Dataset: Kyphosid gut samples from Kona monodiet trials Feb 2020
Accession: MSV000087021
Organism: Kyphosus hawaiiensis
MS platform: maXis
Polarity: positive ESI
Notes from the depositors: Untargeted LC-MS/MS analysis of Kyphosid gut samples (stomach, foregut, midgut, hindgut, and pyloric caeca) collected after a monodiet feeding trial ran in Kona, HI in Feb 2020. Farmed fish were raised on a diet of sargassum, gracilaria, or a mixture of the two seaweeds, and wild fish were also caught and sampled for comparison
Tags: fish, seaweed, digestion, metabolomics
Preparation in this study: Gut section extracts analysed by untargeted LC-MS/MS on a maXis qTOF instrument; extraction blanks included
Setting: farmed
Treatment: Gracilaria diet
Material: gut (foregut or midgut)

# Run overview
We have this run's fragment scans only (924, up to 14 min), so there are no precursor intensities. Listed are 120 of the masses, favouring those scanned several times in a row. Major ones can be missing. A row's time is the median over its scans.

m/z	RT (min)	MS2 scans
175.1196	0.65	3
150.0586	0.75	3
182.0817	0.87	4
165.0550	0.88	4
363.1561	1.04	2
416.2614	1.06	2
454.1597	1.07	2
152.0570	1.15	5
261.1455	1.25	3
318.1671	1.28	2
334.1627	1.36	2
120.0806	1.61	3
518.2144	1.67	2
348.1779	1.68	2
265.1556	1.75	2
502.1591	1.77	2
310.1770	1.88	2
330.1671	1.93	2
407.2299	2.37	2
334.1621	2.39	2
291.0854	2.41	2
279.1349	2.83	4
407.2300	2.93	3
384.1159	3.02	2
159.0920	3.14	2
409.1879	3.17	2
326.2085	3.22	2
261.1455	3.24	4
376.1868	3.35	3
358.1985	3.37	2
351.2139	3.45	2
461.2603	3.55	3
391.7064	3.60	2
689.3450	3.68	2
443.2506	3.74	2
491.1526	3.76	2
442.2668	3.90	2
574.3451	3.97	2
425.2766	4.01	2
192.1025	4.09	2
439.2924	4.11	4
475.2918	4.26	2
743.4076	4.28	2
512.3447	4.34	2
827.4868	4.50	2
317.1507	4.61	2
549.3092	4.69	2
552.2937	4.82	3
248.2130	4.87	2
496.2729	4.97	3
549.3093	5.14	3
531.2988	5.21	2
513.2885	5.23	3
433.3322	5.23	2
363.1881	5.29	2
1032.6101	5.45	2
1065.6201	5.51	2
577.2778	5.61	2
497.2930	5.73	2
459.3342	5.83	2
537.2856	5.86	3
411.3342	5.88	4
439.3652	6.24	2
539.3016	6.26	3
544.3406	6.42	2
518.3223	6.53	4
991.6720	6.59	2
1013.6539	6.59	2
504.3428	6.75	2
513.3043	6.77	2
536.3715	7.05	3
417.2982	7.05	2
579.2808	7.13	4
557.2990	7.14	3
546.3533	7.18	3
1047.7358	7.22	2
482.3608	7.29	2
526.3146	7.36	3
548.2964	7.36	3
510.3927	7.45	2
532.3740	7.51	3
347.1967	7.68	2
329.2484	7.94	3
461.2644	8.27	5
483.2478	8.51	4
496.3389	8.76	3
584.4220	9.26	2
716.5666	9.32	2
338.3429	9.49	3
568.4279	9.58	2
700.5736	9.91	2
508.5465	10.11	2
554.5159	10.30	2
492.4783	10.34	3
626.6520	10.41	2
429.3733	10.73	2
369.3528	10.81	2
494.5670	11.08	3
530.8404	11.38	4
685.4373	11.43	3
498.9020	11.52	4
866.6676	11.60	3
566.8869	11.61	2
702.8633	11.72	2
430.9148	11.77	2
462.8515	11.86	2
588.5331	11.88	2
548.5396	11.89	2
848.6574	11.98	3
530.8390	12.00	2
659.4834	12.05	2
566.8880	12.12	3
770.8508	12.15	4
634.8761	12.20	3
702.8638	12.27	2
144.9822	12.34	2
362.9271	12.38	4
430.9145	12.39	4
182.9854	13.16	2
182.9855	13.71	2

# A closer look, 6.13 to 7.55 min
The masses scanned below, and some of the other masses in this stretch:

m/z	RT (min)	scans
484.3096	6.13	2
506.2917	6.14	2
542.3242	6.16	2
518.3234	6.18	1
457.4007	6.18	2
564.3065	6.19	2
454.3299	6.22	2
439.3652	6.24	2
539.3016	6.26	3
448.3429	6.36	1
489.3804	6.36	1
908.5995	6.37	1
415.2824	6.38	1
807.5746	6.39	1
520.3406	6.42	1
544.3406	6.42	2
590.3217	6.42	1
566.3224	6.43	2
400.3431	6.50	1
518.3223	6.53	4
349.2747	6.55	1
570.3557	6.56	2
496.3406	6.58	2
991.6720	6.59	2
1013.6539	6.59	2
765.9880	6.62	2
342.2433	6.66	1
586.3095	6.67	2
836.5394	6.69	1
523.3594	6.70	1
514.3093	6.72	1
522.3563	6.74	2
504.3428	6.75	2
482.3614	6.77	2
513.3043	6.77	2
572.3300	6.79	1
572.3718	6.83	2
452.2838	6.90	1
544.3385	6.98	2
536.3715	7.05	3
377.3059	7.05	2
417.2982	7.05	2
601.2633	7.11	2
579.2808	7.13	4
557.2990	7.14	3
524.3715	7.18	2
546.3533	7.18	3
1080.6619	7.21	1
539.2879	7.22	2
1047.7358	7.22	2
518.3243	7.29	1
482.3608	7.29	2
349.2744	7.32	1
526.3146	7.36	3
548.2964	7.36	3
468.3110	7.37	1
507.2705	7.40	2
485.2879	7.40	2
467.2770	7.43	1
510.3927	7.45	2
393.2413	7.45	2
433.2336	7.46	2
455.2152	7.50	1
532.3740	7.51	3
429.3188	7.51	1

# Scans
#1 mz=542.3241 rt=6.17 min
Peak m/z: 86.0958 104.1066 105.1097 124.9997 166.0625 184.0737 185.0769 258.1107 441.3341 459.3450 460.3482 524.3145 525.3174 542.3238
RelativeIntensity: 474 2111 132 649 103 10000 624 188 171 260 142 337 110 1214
lysophosphatidylcholine; LPC 20:5; C28H48NO7P; [M+H]+. Double-bond position and branching are not determined.
Peaks:
m/z 86.0958 C5H12N+
m/z 104.1066 C5H14NO+
m/z 124.9997 C2H6O4P+
m/z 184.0737 C5H15NO4P+
m/z 542.3238 C28H49NO7P+ precursor

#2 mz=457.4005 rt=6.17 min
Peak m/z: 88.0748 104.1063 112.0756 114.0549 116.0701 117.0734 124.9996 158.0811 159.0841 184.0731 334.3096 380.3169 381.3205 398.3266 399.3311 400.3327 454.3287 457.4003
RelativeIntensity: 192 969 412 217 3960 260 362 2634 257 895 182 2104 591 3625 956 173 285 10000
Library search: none. Ranked ion formulas (unconfirmed): C26H53N2O4+ 0.33. Precursor loses C3H9N to 398.3266. Fragments with one fitting formula: 116.0701 C5H10NO2+, 114.0549 C5H8NO2+, 104.1063 C5H14NO+. Possible markers: 104.1063 (choline).

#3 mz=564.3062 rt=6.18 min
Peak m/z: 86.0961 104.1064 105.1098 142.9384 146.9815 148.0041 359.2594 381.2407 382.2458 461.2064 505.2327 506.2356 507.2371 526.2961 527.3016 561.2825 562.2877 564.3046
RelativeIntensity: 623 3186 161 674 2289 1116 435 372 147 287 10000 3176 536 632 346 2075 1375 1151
Elutes with scan 1, and together they fit one molecule, C28H48NO7P, as [M+H]+ there and [M+Na]+ here. Probably LPC 20:5, C28H48NO7P, as [M+Na]+. (p = 0.71).
Peaks:
m/z 86.0961 C5H12N+
m/z 104.1064 C5H14NO+
m/z 146.9815 C2H5NaO4P+
m/z 359.2594 C23H35O3+
m/z 505.2327 C25H39NaO7P+ loss of C3H9N
m/z 564.3046 C28H48NNaO7P+ precursor

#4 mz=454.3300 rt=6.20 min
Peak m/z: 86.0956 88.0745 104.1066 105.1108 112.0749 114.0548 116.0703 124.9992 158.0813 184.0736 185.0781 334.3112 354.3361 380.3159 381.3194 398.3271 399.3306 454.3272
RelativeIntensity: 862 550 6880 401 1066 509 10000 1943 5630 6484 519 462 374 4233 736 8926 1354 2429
Probably LPC O-14:0, C22H48NO6P, as [M+H]+. (p = 0.77).
Peaks:
m/z 86.0956 C5H12N+
m/z 104.1066 C5H14NO+
m/z 112.0749 C6H10NO+
m/z 114.0548 C5H8NO2+
m/z 116.0703 C5H10NO2+
m/z 124.9992 C2H6O4P+
m/z 158.0813 C7H12NO3+
m/z 184.0736 C5H15NO4P+
m/z 454.3272 C22H49NO6P+ precursor

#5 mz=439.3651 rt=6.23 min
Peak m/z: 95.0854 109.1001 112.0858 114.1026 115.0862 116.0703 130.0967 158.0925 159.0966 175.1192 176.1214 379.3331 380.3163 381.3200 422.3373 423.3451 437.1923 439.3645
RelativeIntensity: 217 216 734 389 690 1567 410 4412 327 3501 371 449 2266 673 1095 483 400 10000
A weak lead: FA 18:1 amide of arginine, C24H46N4O3, [M+H]+. (p = 0.51).
Peaks:
m/z 95.0854 C7H11+
m/z 109.1001 C8H13+
m/z 112.0858 C5H10N3+
m/z 114.1026 C5H12N3+
m/z 115.0862 C5H11N2O+
m/z 116.0703 C5H10NO2+
m/z 130.0967 C5H12N3O+
m/z 158.0925 C6H12N3O2+
m/z 175.1192 C6H15N4O2+
m/z 379.3331 C23H43N2O2+ loss of CH4N2O
m/z 380.3163 C23H42NO3+ loss of CH5N3
m/z 422.3373 C24H44N3O3+ loss of NH3
m/z 423.3451 C24H45N3O3+•
m/z 439.3645 C24H47N4O3+ precursor

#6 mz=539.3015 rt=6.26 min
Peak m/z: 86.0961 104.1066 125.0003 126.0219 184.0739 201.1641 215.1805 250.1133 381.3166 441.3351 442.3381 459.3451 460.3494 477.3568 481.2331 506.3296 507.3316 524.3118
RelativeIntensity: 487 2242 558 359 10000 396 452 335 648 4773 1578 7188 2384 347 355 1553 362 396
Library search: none. No formula scored well. Precursor loses SO3 to 459.3451. Fragments with one fitting formula: 104.1066 C5H14NO+. Possible markers: 104.1066 (choline).

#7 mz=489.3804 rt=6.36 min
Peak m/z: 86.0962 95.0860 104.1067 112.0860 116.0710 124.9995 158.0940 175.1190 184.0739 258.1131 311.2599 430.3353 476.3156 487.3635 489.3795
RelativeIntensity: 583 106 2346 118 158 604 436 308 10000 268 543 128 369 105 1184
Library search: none. Ranked ion formulas (unconfirmed): C28H49N4O3+ 0.11. Fragments with one fitting formula: 104.1067 C5H14NO+, 86.0962 C5H12N+. Possible markers: 104.1067 (choline).

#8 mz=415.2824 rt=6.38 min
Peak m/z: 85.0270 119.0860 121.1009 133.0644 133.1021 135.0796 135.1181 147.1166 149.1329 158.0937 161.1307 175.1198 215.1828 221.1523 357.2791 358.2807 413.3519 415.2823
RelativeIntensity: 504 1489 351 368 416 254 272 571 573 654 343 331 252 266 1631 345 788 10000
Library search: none. No formula scored well. Fragments with one fitting formula: 149.1329 C11H17+, 147.1166 C11H15+, 121.1009 C9H13+, 119.0860 C9H11+.

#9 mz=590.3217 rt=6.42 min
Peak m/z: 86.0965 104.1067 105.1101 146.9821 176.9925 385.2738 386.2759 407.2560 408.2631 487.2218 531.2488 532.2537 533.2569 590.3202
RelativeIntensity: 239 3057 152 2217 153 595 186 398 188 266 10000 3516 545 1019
A weak lead: LPC 22:6, C30H50NO7P, [M+Na]+. (p = 0.63).
Peaks:
m/z 104.1067 C5H14NO+
m/z 146.9821 C2H5NaO4P+
m/z 385.2738 C25H37O3+
m/z 531.2488 C27H41NaO7P+ loss of C3H9N
m/z 590.3202 C30H50NNaO7P+ precursor

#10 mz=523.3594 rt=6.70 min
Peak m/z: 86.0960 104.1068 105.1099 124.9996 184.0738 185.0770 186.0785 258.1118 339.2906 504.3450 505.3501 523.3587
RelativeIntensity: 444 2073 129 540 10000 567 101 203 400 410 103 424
Ion formula C26H53NO7P+; adduct and structure open. The selected precursor is its M+1 isotope peak. (p = 0.98)

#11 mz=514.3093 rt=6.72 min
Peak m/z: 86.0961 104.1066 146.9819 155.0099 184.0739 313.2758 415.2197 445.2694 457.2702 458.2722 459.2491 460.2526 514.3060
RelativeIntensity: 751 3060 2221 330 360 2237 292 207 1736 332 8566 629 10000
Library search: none. No formula scored well. Fragments with one fitting formula: 104.1066 C5H14NO+, 86.0961 C5H12N+. Possible markers: 104.1066 (choline).

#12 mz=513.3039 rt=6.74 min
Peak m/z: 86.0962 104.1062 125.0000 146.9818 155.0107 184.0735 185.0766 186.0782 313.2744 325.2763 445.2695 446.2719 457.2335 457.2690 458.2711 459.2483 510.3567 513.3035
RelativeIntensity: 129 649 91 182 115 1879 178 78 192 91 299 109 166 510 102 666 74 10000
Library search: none. No formula scored well. Fragments with one fitting formula: 104.1062 C5H14NO+, 86.0962 C5H12N+. Possible markers: 104.1062 (choline).

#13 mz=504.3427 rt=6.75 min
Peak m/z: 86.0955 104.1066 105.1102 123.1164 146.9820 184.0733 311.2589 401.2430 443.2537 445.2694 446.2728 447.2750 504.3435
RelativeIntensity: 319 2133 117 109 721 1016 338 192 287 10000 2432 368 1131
A weak lead: LPC O-16:0, C24H52NO6P, [M+Na]+. (p = 0.62).
Peaks:
m/z 104.1066 C5H14NO+
m/z 146.9820 C2H5NaO4P+
m/z 445.2694 C21H43NaO6P+ loss of C3H9N
m/z 504.3435 C24H52NNaO6P+ precursor

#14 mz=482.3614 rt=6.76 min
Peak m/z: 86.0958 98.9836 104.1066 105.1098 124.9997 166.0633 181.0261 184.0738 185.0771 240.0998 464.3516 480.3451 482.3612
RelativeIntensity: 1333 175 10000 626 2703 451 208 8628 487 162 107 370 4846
Comes out with scan 13, and together they fit one molecule, C24H52NO6P, as [M+Na]+ there and [M+H]+ here. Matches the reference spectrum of LPC O-16:0: C24H52NO6P, ion [M+H]+.
Peaks:
m/z 86.0958 C5H12N+
m/z 98.9836 H4O4P+
m/z 104.1066 C5H14NO+
m/z 124.9997 C2H6O4P+
m/z 166.0633 C5H13NO3P+
m/z 184.0738 C5H15NO4P+
m/z 482.3612 C24H53NO6P+ precursor

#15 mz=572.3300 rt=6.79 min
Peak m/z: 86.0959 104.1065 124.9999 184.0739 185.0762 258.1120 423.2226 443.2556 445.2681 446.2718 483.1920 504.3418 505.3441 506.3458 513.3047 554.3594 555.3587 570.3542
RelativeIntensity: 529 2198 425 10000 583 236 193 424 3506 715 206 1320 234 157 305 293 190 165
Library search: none. No formula scored well. Fragments with one fitting formula: 104.1065 C5H14NO+, 86.0959 C5H12N+. Possible markers: 104.1065 (choline).

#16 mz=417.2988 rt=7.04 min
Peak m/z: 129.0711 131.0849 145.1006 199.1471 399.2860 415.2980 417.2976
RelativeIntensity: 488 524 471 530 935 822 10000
Best ion formula, uncertain: C24H42NaO4+. A better scan would help confirm this. (p = 0.83).
Peaks:
m/z 131.0849 C10H11+
m/z 145.1006 C11H13+
m/z 199.1471 C15H19+
m/z 399.2860 C24H40NaO3+ loss of H2O
m/z 417.2976 C24H42NaO4+ precursor

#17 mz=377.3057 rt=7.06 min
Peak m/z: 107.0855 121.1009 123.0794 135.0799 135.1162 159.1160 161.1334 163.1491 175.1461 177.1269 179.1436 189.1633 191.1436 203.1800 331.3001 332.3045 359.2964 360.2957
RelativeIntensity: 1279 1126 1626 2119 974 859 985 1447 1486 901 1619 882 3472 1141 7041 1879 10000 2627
Ion formula C24H41O3+; adduct and structure open. (p = 0.99).
Peaks:
m/z 107.0855 C8H11+
m/z 121.1009 C9H13+
m/z 123.0794 C8H11O+
m/z 135.0799 C9H11O+
m/z 135.1162 C10H15+
m/z 159.1160 C12H15+
m/z 177.1269 C12H17O+
m/z 179.1436 C12H19O+
m/z 189.1633 C14H21+
m/z 191.1436 C13H19O+
m/z 203.1800 C15H23+
m/z 331.3001 C23H39O+ loss of CH2O2
Structure candidates for C24H40O3 [M+H]+, most likely first:
12% CCCCCc1oc(C=CCCCCCCCCCCC(=O)O)c(C)c1C (in silico)
88% other

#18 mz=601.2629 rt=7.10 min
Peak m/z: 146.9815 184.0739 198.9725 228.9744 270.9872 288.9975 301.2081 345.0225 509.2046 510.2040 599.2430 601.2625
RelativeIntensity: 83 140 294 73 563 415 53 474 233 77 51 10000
Best ion formula, uncertain: C30H42NaO11+. A better scan would help confirm this. (p = 0.73).
Peaks:
m/z 345.0225 C14H10NaO9+
m/z 510.2040 C23H35NaO11+•
m/z 601.2625 C30H42NaO11+ precursor

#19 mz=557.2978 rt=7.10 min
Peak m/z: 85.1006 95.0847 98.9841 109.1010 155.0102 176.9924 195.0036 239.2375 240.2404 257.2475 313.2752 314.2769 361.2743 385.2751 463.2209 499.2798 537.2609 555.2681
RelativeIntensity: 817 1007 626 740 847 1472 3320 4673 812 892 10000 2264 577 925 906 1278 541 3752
A weak lead: SQMG 16:0, C25H48O11S, [M+H]+. (p = 0.60).
Peaks:
m/z 85.1006 C6H13+
m/z 95.0847 C7H11+
m/z 109.1010 C8H13+
m/z 239.2375 C16H31O+
m/z 257.2475 C16H33O2+
m/z 313.2752 C19H37O3+
m/z 361.2743 C23H37O3+
m/z 385.2751 C22H41O3S+
m/z 463.2209 C18H39O11S+ loss of C7H10

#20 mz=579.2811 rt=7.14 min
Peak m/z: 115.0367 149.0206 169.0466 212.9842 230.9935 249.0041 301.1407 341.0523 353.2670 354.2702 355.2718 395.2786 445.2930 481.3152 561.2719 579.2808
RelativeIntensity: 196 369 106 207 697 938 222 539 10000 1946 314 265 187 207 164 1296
Elutes with scan 19, and the two masses fit one molecule, C25H48O11S, as [M+H]+ there and [M+Na]+ here. Probably SQMG 16:0, C25H48O11S, as [M+Na]+. (p = 0.75)

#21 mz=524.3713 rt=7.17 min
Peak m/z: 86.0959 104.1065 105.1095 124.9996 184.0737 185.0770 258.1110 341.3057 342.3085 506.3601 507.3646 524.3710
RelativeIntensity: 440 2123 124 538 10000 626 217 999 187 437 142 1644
[M+H]+ of LPC 18:0, C26H54NO7P (rule-based lipid annotation).
Peaks:
m/z 86.0959 C5H12N+
m/z 104.1065 C5H14NO+
m/z 124.9996 C2H6O4P+
m/z 184.0737 C5H15NO4P+
m/z 341.3057 C21H41O3+
m/z 506.3601 C26H53NO6P+ loss of H2O
m/z 524.3710 C26H55NO7P+ precursor

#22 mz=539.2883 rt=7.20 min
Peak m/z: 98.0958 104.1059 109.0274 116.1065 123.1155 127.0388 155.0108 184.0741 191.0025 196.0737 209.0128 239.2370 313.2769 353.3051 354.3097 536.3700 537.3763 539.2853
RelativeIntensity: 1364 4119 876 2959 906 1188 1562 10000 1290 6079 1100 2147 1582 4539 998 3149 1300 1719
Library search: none. No formula scored well. Fragments with one fitting formula: 104.1059 C5H14NO+, 98.0958 C6H12N+. Possible markers: 104.1059 (choline).

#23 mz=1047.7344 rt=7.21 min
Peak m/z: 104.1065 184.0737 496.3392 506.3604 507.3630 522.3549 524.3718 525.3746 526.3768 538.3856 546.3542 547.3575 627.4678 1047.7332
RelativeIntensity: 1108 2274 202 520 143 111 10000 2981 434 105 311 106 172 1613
Elutes with scan 21, and together they fit one molecule, C26H54NO7P, as [M+H]+ there and [2M+H]+ here. The ion is then C52H109N2O14P2+.

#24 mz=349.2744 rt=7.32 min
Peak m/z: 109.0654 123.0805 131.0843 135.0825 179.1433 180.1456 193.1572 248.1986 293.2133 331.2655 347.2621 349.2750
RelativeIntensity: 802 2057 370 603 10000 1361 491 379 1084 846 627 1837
Likely formula C22H36O3 ([M+H]+, ion C22H37O3+). A better scan would help confirm this. (p = 0.78).
Peaks:
m/z 109.0654 C7H9O+
m/z 123.0805 C8H11O+
m/z 179.1433 C12H19O+
m/z 349.2750 C22H37O3+ precursor

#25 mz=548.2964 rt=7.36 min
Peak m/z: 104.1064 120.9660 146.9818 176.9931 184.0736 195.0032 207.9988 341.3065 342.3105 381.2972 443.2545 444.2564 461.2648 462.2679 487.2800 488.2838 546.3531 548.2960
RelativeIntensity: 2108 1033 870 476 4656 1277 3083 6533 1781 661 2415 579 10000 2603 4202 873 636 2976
A weak lead: LPS 18:0, C24H48NO9P, [M+Na]+. (p = 0.64).
Peaks:
m/z 104.1064 C5H14NO+
m/z 146.9818 C2H5NaO4P+
m/z 176.9931 C3H7NaO5P+
m/z 195.0032 C3H9NaO6P+
m/z 207.9988 C3H8NNaO6P+
m/z 341.3065 C21H41O3+
m/z 487.2800 C23H45NaO7P+ loss of CH3NO2
m/z 548.2960 C24H48NNaO9P+ precursor

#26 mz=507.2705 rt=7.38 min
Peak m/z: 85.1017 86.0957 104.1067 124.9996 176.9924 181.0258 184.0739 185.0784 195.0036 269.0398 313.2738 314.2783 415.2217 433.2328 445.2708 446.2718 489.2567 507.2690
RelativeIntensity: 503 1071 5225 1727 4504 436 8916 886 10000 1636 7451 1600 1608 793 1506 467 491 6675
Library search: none. No formula scored well. Fragments with one fitting formula: 104.1067 C5H14NO+, 86.0957 C5H12N+, 85.1017 C6H13+. Possible markers: 104.1067 (choline).

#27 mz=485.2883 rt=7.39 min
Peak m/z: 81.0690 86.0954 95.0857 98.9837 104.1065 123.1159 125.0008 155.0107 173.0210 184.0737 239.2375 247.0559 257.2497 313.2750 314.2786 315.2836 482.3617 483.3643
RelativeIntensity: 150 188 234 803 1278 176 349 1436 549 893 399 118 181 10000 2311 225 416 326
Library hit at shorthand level: LPG 16:0 | C22H45O9P | [M+H]+.
Peaks:
m/z 155.0107 C3H8O5P+
m/z 173.0210 C3H10O6P+
m/z 239.2375 C16H31O+
m/z 313.2750 C19H37O3+

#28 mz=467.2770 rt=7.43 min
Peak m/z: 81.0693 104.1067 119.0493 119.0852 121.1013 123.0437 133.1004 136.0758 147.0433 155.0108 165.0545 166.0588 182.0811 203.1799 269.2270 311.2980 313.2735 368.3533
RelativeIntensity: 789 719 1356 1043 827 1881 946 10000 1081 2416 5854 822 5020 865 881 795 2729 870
Ion formula C22H44O8P+; adduct and structure open. A better scan would help confirm this. (p = 0.92).
Peaks:
m/z 81.0693 C6H9+
m/z 119.0493 C8H7O+
m/z 119.0852 C9H11+
m/z 121.1013 C9H13+
m/z 123.0437 C7H7O2+
m/z 133.1004 C10H13+
m/z 147.0433 C9H7O2+
m/z 155.0108 C3H8O5P+
m/z 165.0545 C9H9O3+
m/z 203.1799 C15H23+
m/z 269.2270 C20H29+
m/z 313.2735 C19H37O3+

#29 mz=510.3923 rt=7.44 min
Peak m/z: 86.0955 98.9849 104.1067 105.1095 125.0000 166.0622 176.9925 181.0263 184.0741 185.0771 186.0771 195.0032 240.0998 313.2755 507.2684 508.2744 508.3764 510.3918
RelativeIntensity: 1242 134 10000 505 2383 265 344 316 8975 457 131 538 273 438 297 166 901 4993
Probably LPC O-18:0, C26H56NO6P, as [M+H]+. (p = 0.77).
Peaks:
m/z 86.0955 C5H12N+
m/z 104.1067 C5H14NO+
m/z 125.0000 C2H6O4P+
m/z 184.0741 C5H15NO4P+
m/z 510.3918 C26H57NO6P+ precursor

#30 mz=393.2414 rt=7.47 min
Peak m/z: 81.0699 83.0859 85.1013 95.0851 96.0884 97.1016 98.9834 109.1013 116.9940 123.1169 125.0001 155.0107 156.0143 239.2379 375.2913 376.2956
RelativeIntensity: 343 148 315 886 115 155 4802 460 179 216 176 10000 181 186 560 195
Ion formula C19H38O6P+; adduct and structure open. (p = 0.99). Likely class: Glycerophospholipids.
Peaks:
m/z 95.0851 C7H11+
m/z 98.9834 H4O4P+
m/z 109.1013 C8H13+
m/z 155.0107 C3H8O5P+

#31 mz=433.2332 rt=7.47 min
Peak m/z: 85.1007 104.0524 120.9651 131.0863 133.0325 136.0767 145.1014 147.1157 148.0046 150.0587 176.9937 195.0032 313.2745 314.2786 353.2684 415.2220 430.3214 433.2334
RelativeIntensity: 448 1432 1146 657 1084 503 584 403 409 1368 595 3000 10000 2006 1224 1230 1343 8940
Ion formula C19H39NaO7P+; adduct and structure open.

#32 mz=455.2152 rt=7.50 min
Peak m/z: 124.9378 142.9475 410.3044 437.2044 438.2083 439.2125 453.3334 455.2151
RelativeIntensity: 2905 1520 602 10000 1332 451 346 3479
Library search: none. Ranked ion formulas (unconfirmed): C20H31N4O8+ 0.13. Precursor loses H2O to 437.2044.

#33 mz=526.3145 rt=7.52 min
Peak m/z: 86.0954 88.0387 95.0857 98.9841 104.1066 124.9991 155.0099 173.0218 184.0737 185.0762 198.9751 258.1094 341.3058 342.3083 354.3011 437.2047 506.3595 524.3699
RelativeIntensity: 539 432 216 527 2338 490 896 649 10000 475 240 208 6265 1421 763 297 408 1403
Comes out with scan 25, and together they fit one molecule, C24H48NO9P, as [M+Na]+ there and [M+H]+ here. A weak lead: LPS 18:0, C24H48NO9P, [M+H]+. (p = 0.58).
Peaks:
m/z 86.0954 C5H12N+
m/z 88.0387 C3H6NO2+
m/z 98.9841 H4O4P+
m/z 104.1066 C5H14NO+
m/z 124.9991 C2H6O4P+
m/z 155.0099 C3H8O5P+
m/z 184.0737 C5H15NO4P+
m/z 341.3058 C21H41O3+
m/z 354.3011 C21H40NO3+

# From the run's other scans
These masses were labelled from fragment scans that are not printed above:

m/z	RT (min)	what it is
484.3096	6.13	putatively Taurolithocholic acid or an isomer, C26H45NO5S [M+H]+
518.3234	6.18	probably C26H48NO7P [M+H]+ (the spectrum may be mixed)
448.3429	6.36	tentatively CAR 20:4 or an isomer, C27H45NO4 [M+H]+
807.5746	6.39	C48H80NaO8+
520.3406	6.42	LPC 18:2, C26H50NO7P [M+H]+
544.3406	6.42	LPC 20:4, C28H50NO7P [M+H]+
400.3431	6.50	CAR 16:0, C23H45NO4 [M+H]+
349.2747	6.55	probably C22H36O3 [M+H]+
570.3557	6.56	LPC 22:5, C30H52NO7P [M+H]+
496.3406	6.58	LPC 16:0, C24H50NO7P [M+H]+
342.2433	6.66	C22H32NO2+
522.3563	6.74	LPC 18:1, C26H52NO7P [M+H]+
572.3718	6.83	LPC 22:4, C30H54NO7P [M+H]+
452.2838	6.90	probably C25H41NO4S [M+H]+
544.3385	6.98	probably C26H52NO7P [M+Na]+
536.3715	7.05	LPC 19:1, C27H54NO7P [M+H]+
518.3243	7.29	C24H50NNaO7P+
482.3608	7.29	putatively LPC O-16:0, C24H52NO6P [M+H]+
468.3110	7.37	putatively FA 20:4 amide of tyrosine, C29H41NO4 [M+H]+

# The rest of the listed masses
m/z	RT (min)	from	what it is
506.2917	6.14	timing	probably [M+Na]+ of the molecule that gives 484.3096 (putatively Taurolithocholic acid or an isomer)
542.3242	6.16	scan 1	LPC 20:5, C28H48NO7P [M+H]+
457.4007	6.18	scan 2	unknown
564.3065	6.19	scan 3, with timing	probably [M+Na]+ of the molecule that gives 542.3242 (LPC 20:5)
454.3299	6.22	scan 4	likely LPC O-14:0, C22H48NO6P [M+H]+
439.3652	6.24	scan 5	tentatively FA 18:1 amide of arginine, C24H46N4O3 [M+H]+
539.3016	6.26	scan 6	unknown
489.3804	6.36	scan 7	unknown
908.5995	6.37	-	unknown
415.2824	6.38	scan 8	unknown
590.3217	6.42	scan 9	tentatively LPC 22:6, C30H50NO7P [M+Na]+
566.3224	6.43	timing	probably [M+Na]+ of the molecule that gives 544.3406 (LPC 20:4)
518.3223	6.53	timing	probably [M+Na]+ of the molecule that gives 496.3406 (LPC 16:0)
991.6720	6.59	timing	probably [2M+H]+ of the molecule that gives 496.3406 (LPC 16:0)
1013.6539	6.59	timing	probably [2M+Na]+ of the molecule that gives 496.3406 (LPC 16:0)
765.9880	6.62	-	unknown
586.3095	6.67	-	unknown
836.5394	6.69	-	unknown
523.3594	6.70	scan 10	perhaps an isotope peak of C26H53NO7P+
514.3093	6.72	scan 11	unknown
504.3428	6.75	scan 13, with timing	probably [M+Na]+ of the molecule that gives 482.3614 (putatively LPC O-16:0)
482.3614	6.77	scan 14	putatively LPC O-16:0, C24H52NO6P [M+H]+
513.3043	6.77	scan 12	unknown
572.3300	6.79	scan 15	unknown
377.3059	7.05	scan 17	C24H41O3+
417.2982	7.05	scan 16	tentatively C24H42NaO4+
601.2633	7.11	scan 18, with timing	tentatively C30H42NaO11+, though it may just be [M+2Na-H]+ of the molecule that gives 579.2808 (likely SQMG 16:0)
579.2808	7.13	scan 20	likely SQMG 16:0, C25H48O11S [M+Na]+
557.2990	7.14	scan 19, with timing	probably [M+H]+ of the molecule that gives 579.2808 (likely SQMG 16:0)
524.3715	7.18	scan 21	LPC 18:0, C26H54NO7P [M+H]+
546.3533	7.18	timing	probably [M+Na]+ of the molecule that gives 524.3715 (LPC 18:0)
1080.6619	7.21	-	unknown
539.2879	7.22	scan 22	unknown
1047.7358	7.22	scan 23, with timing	probably [2M+H]+ of the molecule that gives 524.3715 (LPC 18:0)
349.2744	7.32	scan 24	probably C22H36O3 [M+H]+
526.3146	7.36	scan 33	tentatively LPS 18:0, C24H48NO9P [M+H]+
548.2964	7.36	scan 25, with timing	probably [M+Na]+ of the molecule that gives 526.3146 (tentatively LPS 18:0)
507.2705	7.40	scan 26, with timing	probably [M+Na]+ of the molecule that gives 485.2879 (putatively LPG 16:0)
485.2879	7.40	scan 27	putatively LPG 16:0, C22H45O9P [M+H]+
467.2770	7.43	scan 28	probably C22H44O8P+
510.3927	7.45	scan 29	likely LPC O-18:0, C26H56NO6P [M+H]+
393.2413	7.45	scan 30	C19H38O6P+
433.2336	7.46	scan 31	probably C19H39NaO7P+
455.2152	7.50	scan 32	unknown
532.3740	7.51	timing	probably [M+Na]+ of the molecule that gives 510.3927 (likely LPC O-18:0)
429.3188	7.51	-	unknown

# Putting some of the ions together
- At 6.13 min, 2 masses probably come from one molecule, putatively Taurolithocholic acid or an isomer (C26H45NO5S): 484.3096 [M+H]+ and 506.2917 [M+Na]+.
- At 6.16 min, 2 masses probably come from one molecule, LPC 20:5 (C28H48NO7P): 542.3242 [M+H]+ and 564.3065 [M+Na]+.
- At 6.42 min, 2 masses probably come from one molecule, LPC 20:4 (C28H50NO7P): 544.3406 [M+H]+ and 566.3224 [M+Na]+.
- At 6.58 min, 4 masses probably come from one molecule, LPC 16:0 (C24H50NO7P): 496.3406 [M+H]+, 518.3223 [M+Na]+, 991.6720 [2M+H]+ and 1013.6539 [2M+Na]+.
- At 6.77 min, 2 masses probably come from one molecule, putatively LPC O-16:0 (C24H52NO6P): 482.3614 [M+H]+ and 504.3428 [M+Na]+.
- At 7.13 min, 2 masses probably come from one molecule, likely SQMG 16:0 (C25H48O11S): 579.2808 [M+Na]+ and 557.2990 [M+H]+.
- At 7.18 min, 3 masses probably come from one molecule, LPC 18:0 (C26H54NO7P): 524.3715 [M+H]+, 546.3533 [M+Na]+ and 1047.7358 [2M+H]+.
- At 7.36 min, 2 masses probably come from one molecule, tentatively LPS 18:0 (C24H48NO9P): 526.3146 [M+H]+ and 548.2964 [M+Na]+.
- At 7.40 min, 2 masses probably come from one molecule, putatively LPG 16:0 (C22H45O9P): 485.2879 [M+H]+ and 507.2705 [M+Na]+.
- At 7.45 min, 2 masses probably come from one molecule, likely LPC O-18:0 (C26H56NO6P): 510.3927 [M+H]+ and 532.3740 [M+Na]+.